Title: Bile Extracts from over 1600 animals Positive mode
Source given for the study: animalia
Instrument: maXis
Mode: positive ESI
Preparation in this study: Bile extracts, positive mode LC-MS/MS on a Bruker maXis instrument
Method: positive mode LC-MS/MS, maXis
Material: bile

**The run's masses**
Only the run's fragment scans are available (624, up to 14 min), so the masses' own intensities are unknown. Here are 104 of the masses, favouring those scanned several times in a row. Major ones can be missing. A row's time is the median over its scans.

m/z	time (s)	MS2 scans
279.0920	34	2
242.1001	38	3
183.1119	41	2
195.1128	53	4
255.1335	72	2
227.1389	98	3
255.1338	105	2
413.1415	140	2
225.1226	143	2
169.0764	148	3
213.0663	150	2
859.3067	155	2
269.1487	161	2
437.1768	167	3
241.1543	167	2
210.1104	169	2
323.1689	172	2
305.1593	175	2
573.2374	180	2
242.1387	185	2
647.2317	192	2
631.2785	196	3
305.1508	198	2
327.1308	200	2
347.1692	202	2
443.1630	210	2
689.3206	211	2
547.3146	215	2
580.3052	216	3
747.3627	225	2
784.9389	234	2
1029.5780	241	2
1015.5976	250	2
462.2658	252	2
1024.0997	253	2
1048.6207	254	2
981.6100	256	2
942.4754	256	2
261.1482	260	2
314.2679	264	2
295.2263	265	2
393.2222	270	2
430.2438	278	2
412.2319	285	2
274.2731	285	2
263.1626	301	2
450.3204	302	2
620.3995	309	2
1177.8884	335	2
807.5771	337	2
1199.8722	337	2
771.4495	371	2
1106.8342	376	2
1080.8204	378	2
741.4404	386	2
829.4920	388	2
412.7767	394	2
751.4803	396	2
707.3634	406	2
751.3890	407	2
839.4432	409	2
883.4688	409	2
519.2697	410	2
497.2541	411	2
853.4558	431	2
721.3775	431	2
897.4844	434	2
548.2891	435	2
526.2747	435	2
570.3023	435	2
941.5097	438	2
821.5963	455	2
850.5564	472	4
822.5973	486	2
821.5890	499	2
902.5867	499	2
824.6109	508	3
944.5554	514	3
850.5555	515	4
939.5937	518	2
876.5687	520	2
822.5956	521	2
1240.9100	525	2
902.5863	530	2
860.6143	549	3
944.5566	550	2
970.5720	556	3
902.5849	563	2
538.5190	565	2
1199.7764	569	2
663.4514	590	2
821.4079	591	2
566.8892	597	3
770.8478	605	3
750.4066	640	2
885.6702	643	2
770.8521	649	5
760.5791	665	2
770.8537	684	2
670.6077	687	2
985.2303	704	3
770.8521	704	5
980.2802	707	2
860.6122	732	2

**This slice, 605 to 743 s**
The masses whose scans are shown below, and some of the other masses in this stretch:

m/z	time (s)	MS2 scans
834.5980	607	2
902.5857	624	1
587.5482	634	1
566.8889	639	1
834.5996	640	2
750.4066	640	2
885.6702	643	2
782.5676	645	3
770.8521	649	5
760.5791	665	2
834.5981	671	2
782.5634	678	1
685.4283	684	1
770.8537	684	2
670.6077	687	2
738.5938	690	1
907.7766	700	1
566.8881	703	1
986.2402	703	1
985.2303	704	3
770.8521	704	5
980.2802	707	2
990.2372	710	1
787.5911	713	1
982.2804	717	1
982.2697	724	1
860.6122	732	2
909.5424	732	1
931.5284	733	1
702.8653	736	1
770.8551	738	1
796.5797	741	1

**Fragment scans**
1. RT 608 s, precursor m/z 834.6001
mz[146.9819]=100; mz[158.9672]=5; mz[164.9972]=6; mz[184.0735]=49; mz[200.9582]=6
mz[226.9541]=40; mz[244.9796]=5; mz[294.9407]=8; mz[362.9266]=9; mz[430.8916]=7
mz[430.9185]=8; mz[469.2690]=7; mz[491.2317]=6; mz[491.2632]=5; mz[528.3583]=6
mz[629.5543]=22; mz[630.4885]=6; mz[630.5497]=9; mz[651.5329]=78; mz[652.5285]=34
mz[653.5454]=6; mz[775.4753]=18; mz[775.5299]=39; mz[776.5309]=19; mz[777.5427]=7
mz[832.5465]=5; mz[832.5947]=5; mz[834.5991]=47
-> Best ion formula, uncertain: C48H85NO8P+. This scan alone may not settle the call. Confidence 0.74.
Fragment ions:
  184.0735: C5H15NO4P+
  469.2690: C25H42O6P+
  528.3583: C32H51NO3P+
  629.5543: C41H73O4+
  775.5299: C45H76O8P+ (loss of C3H9N)
  777.5427: C45H78O8P+ (loss of C3H7N)

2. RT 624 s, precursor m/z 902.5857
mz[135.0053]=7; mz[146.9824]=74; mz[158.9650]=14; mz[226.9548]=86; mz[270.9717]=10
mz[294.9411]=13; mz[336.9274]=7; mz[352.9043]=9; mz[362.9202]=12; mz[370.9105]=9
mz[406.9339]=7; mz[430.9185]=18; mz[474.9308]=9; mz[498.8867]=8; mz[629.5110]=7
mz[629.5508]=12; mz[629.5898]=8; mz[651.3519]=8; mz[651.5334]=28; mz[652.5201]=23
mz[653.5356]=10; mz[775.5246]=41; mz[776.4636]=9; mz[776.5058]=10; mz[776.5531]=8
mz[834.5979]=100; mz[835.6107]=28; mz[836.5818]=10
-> Best ion formula, uncertain: C49H86NNaO10P+. This ion alone may not settle the call. Confidence 0.80.
Fragment ions:
  135.0053: C5H4NaO3+
  146.9824: C2H5NaO4P+
  226.9548: C2H5NaO9P+

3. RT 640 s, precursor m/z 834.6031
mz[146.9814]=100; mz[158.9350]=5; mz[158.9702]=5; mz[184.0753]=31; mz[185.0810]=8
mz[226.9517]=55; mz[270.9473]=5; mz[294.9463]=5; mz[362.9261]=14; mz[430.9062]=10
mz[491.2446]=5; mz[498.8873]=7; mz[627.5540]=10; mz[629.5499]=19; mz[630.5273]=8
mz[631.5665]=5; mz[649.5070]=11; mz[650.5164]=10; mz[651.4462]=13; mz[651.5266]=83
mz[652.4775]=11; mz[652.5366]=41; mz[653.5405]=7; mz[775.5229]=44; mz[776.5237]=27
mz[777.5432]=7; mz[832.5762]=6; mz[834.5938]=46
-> Best ion formula, uncertain: C48H85NO8P+. Confidence 0.74. Likely class: Glycerophospholipids. This scan alone may not settle the call.
Fragment ions:
  158.9702: CH4O7P+
  184.0753: C12H10NO+
  629.5499: C41H73O4+
  631.5665: C41H75O4+
  775.5229: C45H76O8P+ (loss of C3H9N)
  776.5237: C44H75NO8P+ (loss of C4H10)
  777.5432: C45H78O8P+ (loss of C3H7N)
  834.5938: precursor

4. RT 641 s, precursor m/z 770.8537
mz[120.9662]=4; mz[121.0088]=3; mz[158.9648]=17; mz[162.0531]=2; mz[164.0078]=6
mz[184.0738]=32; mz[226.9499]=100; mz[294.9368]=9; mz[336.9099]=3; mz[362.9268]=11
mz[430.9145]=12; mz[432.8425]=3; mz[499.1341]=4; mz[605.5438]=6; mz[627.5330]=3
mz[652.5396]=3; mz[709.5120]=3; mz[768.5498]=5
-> Reads as salt cluster ion. This scan alone may not settle the call. Confidence 0.87.

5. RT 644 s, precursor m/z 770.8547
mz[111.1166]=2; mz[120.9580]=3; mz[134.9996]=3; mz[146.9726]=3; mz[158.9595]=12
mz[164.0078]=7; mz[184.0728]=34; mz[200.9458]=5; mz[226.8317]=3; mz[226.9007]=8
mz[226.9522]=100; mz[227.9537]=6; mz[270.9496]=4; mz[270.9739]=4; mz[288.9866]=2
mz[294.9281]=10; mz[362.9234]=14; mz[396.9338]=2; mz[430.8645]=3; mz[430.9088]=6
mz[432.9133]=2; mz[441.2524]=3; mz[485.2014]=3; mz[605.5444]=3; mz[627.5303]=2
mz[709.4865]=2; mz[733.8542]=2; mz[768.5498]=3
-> Reads as salt cluster ion. Confidence 0.90.

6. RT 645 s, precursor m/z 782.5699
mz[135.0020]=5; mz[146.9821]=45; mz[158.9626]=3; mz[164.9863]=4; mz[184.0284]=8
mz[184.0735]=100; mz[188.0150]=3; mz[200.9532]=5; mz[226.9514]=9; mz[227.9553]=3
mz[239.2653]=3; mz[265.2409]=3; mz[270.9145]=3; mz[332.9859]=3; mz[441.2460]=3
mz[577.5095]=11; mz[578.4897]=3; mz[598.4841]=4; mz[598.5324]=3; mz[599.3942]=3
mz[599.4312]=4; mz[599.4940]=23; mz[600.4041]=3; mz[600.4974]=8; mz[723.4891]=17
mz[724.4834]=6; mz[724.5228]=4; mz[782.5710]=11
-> Best ion formula, uncertain: C42H82NNaO8P+. Confidence 0.64.
Fragment ions:
  146.9821: C2H5NaO4P+
  723.4891: C39H73NaO8P+ (loss of C3H9N)
  724.4834: C38H72NNaO8P+ (loss of C4H10)
  782.5710: precursor

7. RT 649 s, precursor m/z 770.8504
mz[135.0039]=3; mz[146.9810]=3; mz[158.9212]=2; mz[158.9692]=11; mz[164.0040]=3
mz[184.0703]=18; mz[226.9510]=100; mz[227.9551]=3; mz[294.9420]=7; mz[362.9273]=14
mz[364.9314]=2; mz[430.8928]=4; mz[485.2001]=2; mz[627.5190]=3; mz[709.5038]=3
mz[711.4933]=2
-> Reads as salt cluster ion. Confidence 0.90.

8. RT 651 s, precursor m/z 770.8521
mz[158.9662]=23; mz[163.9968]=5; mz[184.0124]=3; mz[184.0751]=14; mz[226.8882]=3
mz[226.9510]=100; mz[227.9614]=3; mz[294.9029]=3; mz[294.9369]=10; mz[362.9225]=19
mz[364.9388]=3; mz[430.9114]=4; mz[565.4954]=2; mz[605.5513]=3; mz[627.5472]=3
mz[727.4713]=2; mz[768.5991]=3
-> Reads as salt cluster ion. Confidence 0.90.

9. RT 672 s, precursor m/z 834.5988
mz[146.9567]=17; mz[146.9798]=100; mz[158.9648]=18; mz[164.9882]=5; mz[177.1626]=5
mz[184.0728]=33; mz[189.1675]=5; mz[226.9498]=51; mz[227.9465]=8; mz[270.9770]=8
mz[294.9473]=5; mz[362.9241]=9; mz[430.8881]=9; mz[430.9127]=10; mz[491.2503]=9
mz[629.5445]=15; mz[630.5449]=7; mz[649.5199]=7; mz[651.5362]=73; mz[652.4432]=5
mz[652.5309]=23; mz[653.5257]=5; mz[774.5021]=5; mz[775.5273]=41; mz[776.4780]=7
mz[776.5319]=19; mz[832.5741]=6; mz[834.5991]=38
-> Best ion formula, uncertain: C48H85NO8P+. This scan alone may not settle the call. Confidence 0.75.
Fragment ions:
  177.1626: C13H21+
  184.0728: C5H15NO4P+
  775.5273: C45H76O8P+ (loss of C3H9N)
  834.5991: precursor

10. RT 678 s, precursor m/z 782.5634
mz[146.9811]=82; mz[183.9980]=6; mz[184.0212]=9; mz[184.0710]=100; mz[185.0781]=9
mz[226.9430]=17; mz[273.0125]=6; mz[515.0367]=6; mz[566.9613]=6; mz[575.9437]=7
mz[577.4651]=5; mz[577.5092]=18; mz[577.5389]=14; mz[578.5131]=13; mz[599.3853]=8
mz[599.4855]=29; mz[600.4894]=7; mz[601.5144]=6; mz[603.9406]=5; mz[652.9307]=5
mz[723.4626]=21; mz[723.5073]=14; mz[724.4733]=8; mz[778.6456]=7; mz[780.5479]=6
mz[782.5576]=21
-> Best ion formula, uncertain: C44H81NO8P+.

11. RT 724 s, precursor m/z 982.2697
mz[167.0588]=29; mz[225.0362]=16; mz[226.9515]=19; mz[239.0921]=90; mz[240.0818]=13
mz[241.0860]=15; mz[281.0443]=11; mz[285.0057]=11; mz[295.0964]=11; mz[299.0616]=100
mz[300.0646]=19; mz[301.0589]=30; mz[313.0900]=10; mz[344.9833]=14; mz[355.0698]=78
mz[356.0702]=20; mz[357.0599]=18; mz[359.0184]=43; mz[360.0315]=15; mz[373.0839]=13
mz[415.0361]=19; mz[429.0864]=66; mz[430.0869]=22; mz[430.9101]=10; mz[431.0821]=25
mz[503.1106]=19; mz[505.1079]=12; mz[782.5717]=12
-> Reads as siloxane background ion. Confidence 0.95.

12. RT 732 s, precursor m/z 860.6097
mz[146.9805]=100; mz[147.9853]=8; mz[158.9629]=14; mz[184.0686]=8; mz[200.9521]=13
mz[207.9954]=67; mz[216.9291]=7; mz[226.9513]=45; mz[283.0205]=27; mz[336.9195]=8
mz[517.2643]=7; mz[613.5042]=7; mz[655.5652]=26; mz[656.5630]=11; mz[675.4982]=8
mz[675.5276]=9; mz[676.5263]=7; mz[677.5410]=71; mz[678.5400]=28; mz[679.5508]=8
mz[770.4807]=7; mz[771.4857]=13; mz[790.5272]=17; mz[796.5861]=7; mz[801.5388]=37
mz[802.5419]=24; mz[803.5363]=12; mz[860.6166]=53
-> Best ion formula, uncertain: C50H87NO8P+. Confidence 0.59.
Fragment ions:
  655.5652: C43H75O4+
  656.5630: C42H74NO4+
  675.4982: C37H72O8P+
  675.5276: C38H76O7P+
  796.5861: C45H83NO8P+ (loss of C5H4)
  801.5388: C47H78O8P+ (loss of C3H9N)
  802.5419: C46H77NO8P+ (loss of C4H10)
  860.6166: precursor

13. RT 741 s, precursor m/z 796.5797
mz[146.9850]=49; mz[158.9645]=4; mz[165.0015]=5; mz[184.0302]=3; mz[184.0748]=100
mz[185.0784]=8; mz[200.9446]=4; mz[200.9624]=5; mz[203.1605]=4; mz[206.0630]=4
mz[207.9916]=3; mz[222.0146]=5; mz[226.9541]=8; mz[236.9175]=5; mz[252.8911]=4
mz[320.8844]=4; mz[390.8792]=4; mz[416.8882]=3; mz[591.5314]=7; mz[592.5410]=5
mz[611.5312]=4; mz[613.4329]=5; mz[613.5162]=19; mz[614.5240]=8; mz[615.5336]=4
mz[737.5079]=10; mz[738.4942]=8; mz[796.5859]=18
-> Best ion formula, uncertain: C45H83NO8P+.
Fragment ions:
  146.9850: C4H4O4P+
  222.0146: C6H9NO6P+
  615.5336: C40H71O4+
  737.5079: C42H74O8P+ (loss of C3H9N)
  796.5859: precursor

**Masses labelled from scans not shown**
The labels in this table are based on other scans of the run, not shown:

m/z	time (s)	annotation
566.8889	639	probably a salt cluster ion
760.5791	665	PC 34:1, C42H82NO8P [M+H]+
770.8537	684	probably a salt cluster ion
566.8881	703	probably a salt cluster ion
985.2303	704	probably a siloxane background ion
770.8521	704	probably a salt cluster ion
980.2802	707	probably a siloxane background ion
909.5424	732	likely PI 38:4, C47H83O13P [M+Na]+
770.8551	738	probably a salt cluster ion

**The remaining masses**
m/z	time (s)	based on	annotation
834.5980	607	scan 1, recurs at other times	tentatively C48H85NO8P+ (perhaps background, or a peak's tail)
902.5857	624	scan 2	tentatively C49H86NNaO10P+
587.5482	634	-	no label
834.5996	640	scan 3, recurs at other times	tentatively C48H85NO8P+ (perhaps background, or a peak's tail)
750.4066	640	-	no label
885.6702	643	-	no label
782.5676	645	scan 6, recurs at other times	tentatively C42H82NNaO8P+ (perhaps background, or a peak's tail)
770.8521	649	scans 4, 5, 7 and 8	probably a salt cluster ion
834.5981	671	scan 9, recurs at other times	tentatively C48H85NO8P+ (perhaps background, or a peak's tail)
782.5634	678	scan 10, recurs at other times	tentatively C44H81NO8P+ (perhaps background, or a peak's tail)
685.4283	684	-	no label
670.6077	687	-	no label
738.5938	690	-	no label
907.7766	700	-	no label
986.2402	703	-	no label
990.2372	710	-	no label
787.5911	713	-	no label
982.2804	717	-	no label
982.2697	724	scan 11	probably a siloxane background ion
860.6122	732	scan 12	tentatively C50H87NO8P+
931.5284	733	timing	probably [M+2Na-H]+ of the molecule that gives 909.5424 (likely PI 38:4)
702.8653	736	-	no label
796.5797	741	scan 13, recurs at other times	tentatively C45H83NO8P+ (perhaps background, or a peak's tail)

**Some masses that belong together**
- At 732 s, 2 masses probably come from one molecule, likely PI 38:4 (C47H83O13P): 909.5424 [M+Na]+ and 931.5284 [M+2Na-H]+.